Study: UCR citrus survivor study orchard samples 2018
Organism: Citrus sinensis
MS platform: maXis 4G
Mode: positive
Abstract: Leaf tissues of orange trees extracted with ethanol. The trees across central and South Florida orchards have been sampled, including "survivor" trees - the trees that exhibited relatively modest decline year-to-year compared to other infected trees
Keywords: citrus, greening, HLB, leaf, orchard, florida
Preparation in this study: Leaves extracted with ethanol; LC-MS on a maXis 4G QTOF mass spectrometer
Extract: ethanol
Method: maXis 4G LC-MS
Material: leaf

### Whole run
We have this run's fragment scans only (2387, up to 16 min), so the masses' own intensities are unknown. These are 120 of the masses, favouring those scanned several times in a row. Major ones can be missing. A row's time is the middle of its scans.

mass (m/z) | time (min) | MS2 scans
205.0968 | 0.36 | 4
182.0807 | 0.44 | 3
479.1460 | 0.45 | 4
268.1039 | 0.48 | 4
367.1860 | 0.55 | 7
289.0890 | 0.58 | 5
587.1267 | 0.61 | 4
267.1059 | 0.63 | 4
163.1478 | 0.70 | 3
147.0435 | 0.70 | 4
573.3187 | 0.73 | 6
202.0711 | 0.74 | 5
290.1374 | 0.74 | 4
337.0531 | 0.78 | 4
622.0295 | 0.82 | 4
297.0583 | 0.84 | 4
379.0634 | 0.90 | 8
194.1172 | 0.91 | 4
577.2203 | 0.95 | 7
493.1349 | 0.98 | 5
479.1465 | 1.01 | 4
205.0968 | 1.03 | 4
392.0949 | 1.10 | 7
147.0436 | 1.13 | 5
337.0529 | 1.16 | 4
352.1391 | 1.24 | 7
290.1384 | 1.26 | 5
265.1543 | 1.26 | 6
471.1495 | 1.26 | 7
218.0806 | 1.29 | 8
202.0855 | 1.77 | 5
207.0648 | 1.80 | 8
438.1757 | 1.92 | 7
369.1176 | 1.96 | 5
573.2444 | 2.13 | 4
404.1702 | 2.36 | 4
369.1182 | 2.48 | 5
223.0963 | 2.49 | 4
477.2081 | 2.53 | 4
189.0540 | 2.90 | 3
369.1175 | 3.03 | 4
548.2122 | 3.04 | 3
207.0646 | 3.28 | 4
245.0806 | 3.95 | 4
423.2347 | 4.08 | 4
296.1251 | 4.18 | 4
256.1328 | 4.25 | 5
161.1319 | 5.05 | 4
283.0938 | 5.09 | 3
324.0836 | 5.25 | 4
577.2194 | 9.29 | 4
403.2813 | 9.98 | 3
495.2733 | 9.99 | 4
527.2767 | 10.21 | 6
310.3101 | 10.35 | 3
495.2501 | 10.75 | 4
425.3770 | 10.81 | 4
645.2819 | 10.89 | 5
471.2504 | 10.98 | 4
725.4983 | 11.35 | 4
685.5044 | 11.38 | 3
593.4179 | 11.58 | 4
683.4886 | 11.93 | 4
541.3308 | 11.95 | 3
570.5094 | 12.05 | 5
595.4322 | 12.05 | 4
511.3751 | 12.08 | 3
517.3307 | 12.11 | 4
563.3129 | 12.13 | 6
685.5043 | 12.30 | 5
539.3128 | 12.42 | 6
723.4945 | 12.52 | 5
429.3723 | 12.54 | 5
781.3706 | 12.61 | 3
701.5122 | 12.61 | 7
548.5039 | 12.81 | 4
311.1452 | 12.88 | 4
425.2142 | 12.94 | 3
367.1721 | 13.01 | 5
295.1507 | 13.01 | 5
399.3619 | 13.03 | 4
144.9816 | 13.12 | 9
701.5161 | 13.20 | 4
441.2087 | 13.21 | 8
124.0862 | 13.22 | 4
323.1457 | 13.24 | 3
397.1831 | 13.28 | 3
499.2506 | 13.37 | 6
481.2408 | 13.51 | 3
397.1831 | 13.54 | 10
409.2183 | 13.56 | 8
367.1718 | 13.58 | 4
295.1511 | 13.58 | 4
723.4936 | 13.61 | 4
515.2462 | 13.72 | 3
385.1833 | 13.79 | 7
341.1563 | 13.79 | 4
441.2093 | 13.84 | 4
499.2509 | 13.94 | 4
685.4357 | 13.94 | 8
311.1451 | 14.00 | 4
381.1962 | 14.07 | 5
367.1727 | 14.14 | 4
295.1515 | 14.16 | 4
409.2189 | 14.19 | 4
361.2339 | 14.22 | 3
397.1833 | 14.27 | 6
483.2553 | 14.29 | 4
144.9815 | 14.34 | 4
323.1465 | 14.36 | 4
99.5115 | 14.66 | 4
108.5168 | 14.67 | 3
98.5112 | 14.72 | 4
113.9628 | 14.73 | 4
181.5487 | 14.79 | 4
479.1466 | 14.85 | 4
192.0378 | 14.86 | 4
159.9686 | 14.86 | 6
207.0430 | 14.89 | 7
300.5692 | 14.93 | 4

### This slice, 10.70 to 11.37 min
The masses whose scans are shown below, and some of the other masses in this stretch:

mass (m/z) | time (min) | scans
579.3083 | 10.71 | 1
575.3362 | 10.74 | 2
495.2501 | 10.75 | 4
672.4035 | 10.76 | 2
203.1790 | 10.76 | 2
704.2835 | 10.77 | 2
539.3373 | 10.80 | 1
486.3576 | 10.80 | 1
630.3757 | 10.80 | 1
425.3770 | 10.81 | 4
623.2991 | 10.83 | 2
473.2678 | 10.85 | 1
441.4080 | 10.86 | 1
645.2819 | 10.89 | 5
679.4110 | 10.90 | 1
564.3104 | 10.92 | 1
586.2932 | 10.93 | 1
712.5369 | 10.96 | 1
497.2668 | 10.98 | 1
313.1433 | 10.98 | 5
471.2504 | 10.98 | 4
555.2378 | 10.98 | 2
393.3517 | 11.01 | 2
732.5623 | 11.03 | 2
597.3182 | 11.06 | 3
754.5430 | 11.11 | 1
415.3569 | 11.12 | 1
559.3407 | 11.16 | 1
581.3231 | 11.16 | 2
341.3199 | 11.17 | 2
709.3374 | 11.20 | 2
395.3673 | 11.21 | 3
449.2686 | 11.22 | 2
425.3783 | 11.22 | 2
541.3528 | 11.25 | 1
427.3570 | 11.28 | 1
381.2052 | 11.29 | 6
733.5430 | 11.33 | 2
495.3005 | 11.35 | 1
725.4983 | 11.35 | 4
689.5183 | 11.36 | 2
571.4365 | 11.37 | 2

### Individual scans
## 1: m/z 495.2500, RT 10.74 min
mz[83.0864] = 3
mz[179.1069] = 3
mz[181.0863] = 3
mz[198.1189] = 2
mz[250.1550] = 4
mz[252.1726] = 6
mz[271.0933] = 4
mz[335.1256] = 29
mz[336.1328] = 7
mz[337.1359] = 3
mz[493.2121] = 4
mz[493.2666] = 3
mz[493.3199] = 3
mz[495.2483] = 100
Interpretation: Formula: undetermined. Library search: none.

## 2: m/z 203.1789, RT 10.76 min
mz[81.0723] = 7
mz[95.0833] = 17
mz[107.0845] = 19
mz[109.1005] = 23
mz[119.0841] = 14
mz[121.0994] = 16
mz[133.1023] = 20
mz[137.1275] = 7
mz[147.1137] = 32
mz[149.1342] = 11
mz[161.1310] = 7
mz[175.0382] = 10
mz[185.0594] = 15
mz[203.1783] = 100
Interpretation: Ion formula C15H23+; adduct and structure open. This scan alone may not settle the call.

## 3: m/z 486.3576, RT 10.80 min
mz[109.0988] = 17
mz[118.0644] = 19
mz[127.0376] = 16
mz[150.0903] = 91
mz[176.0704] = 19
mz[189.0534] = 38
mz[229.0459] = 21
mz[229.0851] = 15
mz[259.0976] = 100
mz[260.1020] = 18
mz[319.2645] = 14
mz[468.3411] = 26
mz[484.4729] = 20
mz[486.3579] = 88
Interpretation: Ion formula probably C30H48NO4+. This scan alone may not settle the call.

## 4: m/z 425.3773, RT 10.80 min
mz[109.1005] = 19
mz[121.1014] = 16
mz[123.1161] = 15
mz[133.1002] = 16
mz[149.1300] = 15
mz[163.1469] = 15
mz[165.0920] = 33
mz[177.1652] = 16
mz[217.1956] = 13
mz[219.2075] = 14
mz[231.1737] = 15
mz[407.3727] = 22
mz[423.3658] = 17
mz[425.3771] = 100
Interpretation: Ion formula C30H49O+; adduct and structure open.

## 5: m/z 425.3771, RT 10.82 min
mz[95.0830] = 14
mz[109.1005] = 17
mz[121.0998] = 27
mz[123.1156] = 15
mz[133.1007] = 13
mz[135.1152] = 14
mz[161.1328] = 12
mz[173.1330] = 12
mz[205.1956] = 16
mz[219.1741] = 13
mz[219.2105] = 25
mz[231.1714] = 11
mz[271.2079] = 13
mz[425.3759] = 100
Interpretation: Ion formula C30H49O+; adduct and structure open.

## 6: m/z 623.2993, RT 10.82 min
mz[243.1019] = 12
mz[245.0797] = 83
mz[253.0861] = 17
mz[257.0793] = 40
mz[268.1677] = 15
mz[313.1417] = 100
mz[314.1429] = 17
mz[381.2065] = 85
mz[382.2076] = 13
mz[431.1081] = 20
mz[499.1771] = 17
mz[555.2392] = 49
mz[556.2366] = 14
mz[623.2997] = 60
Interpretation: Ion formula C39H43O7+; adduct and structure open. Another ion of the same compound would help confirm this.

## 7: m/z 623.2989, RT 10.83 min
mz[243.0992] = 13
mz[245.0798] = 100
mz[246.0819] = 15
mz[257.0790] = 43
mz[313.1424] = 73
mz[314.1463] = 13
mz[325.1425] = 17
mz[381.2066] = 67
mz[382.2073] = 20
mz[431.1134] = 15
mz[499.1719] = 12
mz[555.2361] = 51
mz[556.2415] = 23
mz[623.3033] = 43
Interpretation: Likely formula C39H42O7 ([M+H]+, ion C39H43O7+).
Peak formulas, by exact mass:
  m/z 245.0798 C14H13O4+
  m/z 257.0790 C15H13O4+
  m/z 313.1424 C19H21O4+
  m/z 325.1425 C20H21O4+
  m/z 499.1719 C30H27O7+
  m/z 555.2361 C34H35O7+ loss of C5H8
  m/z 623.3033 C39H43O7+ precursor

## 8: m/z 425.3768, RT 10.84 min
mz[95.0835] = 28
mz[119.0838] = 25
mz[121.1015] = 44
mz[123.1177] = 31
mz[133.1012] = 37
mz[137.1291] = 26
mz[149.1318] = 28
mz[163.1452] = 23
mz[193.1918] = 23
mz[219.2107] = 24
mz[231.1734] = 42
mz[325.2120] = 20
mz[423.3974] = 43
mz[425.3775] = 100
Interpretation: Ion formula C30H49O+; adduct and structure open.

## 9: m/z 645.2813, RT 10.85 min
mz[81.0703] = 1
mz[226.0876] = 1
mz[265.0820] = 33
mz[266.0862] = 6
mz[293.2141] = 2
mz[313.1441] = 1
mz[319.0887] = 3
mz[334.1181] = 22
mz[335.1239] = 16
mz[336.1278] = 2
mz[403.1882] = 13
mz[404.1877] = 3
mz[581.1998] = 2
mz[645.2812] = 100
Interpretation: Elutes with scan 7, and the two masses fit one molecule, C39H42O7, as [M+H]+ there and [M+Na]+ here. So this ion is probably C39H42NaO7+.
Peak formulas, by exact mass:
  m/z 81.0703 C6H9+
  m/z 265.0820 C15H14NaO3+
  m/z 334.1181 C21H18O4+•
  m/z 335.1239 C19H20NaO4+
  m/z 403.1882 C26H27O4+
  m/z 645.2812 C39H42NaO7+ precursor

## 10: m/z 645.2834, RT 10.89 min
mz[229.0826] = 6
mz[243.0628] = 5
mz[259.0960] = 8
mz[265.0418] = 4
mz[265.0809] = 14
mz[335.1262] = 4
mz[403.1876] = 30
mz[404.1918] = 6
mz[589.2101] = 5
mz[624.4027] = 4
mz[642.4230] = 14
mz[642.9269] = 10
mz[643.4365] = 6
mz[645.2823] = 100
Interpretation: Comes out with scan 7, and together they fit one molecule, C39H42O7, as [M+H]+ there and [M+Na]+ here. The ion is then C39H42NaO7+.

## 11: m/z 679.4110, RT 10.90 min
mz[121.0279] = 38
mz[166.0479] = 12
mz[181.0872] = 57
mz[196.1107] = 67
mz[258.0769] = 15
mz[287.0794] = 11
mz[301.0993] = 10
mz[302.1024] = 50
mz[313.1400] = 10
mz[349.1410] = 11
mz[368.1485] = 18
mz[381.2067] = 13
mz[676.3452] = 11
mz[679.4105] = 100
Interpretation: Formula: undetermined. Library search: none.

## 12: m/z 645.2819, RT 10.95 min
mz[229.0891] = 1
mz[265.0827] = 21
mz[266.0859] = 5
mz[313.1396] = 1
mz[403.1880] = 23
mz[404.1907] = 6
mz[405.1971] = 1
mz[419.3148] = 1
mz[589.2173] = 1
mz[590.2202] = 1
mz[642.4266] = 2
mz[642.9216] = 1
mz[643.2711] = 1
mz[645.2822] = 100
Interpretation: Appears at about the same time as scan 7, and together they fit one molecule, C39H42O7, as [M+H]+ there and [M+Na]+ here. So this ion is probably C39H42NaO7+.
Peak formulas, by exact mass:
  m/z 265.0827 C15H14NaO3+
  m/z 403.1880 C26H27O4+
  m/z 589.2173 C35H34NaO7+ loss of C4H8
  m/z 645.2822 C39H42NaO7+ precursor

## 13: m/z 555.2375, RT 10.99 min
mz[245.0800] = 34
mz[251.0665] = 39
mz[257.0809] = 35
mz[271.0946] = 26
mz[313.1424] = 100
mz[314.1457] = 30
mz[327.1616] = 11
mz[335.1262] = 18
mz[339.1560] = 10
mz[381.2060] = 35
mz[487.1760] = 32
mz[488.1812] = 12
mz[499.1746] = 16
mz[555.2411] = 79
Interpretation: Losses from the precursor: C4H8 to 499.1746. Formula: undetermined. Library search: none.

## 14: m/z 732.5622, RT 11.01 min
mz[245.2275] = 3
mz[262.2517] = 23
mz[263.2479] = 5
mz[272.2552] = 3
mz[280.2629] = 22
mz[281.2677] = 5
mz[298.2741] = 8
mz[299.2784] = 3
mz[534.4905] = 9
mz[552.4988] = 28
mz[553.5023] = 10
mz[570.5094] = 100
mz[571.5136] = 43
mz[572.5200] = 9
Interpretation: Ion formula probably C40H78NO10+. This scan alone may not settle the call.

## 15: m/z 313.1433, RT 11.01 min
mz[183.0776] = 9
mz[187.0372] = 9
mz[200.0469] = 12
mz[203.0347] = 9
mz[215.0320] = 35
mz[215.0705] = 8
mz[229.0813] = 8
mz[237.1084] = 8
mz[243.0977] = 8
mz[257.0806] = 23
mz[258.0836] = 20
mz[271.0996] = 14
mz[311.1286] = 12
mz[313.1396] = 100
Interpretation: Losses from the precursor: C4H8 to 257.0806. Formula: undetermined. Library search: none.

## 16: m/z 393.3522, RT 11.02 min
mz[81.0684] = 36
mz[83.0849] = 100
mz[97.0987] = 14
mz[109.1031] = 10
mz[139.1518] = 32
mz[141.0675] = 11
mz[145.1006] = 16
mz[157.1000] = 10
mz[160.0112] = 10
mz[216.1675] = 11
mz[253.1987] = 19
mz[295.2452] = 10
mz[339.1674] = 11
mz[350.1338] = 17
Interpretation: Fragments with one fitting formula: 157.1000 C12H13+, 145.1006 C11H13+, 83.0849 C6H11+. Formula: undetermined. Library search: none.

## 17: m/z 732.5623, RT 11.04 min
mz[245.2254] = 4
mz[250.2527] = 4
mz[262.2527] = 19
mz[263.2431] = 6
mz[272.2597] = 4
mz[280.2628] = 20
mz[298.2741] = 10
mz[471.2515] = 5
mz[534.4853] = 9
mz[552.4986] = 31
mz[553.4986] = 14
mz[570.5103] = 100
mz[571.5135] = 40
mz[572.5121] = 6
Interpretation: Ion formula probably C40H78NO10+. This scan alone may not settle the call.

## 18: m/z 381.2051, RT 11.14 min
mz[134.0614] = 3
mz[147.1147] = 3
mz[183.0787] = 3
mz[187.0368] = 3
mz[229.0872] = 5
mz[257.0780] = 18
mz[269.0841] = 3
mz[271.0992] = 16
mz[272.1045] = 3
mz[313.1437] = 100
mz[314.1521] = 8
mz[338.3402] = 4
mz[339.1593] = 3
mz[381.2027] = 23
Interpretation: Ion formula probably C24H29O4+. This scan alone may not settle the call.

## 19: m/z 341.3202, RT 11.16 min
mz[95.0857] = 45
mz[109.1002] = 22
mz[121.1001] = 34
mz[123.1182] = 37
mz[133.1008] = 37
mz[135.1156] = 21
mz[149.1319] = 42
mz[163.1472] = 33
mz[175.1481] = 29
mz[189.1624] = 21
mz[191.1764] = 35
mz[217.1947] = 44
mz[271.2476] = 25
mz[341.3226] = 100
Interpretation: Fragments with one fitting formula: 163.1472 C12H19+, 149.1319 C11H17+, 135.1156 C10H15+, 133.1008 C10H13+, 121.1001 C9H13+, 109.1002 C8H13+. Formula: undetermined. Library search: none.

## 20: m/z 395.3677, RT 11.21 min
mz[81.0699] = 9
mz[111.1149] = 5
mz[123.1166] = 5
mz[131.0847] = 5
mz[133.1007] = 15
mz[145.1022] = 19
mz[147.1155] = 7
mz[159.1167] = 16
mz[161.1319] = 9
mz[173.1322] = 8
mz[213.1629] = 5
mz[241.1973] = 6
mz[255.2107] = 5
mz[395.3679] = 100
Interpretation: Fragments with one fitting formula: 173.1322 C13H17+, 161.1319 C12H17+, 147.1155 C11H15+, 133.1007 C10H13+, 131.0847 C10H11+, 123.1166 C9H15+, 81.0699 C6H9+. Formula: undetermined. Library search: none.

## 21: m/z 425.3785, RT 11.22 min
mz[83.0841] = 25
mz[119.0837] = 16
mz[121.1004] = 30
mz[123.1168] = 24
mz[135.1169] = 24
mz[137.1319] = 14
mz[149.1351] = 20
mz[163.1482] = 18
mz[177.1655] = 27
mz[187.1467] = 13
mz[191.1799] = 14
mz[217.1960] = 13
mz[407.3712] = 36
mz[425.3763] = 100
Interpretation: Ion formula C30H49O+; adduct and structure open. This scan alone may not settle the call.

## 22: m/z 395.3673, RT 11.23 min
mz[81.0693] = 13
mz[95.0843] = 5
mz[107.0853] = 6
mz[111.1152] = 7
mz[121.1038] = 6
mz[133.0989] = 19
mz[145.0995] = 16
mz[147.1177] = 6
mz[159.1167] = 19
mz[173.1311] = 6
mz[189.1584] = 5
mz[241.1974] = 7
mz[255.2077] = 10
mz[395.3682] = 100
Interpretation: Fragments with one fitting formula: 173.1311 C13H17+, 107.0853 C8H11+, 81.0693 C6H9+. Formula: undetermined. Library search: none.

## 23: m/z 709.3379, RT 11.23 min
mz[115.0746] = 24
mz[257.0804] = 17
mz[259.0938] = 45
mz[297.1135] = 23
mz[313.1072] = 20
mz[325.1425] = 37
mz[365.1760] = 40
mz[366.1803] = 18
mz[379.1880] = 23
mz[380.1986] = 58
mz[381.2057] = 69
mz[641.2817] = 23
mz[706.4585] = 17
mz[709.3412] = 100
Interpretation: Fragments with one fitting formula: 115.0746 C6H11O2+. Formula: undetermined. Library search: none.

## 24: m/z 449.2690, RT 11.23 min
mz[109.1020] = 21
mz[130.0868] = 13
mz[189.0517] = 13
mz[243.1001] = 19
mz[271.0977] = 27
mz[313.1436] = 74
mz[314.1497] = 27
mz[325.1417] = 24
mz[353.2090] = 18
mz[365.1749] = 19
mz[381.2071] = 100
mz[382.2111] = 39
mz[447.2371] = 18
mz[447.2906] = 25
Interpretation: Ion formula probably C29H37O4+. This scan alone may not settle the call.

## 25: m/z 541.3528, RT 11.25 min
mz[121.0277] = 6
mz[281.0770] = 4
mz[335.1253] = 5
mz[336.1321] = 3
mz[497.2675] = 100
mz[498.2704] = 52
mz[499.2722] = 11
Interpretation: Ion formula probably C33H49O6+. This scan alone may not settle the call. Much of the strong signal is not assigned to this ion.

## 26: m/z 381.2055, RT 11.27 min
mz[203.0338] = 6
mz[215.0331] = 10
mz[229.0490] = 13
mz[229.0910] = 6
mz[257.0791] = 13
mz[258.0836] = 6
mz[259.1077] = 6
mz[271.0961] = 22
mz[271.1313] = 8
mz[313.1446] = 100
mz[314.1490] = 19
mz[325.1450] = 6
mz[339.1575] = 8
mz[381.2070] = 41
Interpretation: Ion formula probably C24H29O4+. This scan alone may not settle the call.

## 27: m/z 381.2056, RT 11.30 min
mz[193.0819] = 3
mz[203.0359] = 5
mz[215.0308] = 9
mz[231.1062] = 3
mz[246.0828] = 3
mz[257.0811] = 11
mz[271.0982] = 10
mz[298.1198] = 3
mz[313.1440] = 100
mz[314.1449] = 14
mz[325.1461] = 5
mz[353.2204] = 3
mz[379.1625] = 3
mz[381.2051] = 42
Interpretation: Ion formula probably C24H29O4+. This scan alone may not settle the call.

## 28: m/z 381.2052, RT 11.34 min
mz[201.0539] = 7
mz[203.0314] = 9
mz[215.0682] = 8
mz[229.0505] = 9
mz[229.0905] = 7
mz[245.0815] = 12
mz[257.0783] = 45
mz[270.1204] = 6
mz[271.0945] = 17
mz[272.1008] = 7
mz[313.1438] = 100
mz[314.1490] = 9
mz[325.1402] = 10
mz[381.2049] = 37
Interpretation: Ion formula probably C24H29O4+. This scan alone may not settle the call.

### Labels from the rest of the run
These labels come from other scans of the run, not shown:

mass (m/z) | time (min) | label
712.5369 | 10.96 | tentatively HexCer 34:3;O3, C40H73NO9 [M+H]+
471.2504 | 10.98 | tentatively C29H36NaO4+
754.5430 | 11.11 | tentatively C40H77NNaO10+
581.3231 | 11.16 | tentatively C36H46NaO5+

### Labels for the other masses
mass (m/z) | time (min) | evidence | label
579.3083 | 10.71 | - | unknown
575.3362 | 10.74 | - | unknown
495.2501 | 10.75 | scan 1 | unknown
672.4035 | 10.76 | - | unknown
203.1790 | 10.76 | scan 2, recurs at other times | probably C15H23+ (perhaps background, or a peak's tail)
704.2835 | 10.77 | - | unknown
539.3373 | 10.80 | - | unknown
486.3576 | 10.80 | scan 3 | tentatively C30H48NO4+
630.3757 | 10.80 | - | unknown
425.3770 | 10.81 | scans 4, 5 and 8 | probably C30H49O+
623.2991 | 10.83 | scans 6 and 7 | probably C39H42O7 [M+H]+
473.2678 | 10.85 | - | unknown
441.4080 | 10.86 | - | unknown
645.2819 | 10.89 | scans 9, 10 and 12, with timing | probably [M+Na]+ of the molecule that gives 623.2991 (C39H42O7)
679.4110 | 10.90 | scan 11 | unknown
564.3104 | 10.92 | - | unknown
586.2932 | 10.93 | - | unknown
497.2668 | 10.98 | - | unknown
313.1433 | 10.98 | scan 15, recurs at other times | unknown (perhaps background, or a peak's tail)
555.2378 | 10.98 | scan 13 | unknown
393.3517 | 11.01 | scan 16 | unknown
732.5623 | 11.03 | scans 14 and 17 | tentatively C40H78NO10+
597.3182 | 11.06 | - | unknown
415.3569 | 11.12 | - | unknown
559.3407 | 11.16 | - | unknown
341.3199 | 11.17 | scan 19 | unknown
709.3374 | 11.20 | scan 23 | unknown
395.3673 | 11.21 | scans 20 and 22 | unknown
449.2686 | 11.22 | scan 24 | tentatively C29H37O4+
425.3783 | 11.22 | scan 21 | probably C30H49O+
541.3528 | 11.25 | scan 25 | tentatively C33H49O6+ (the spectrum may be mixed)
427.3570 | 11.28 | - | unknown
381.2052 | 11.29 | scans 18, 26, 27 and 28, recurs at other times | tentatively C24H29O4+ (perhaps background, or a peak's tail)
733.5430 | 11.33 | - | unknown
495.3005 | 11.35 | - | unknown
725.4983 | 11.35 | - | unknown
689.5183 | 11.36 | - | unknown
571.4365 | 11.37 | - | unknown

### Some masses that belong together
- At 10.83 min, 2 masses probably come from one molecule, C39H42O7: 623.2991 [M+H]+ and 645.2819 [M+Na]+.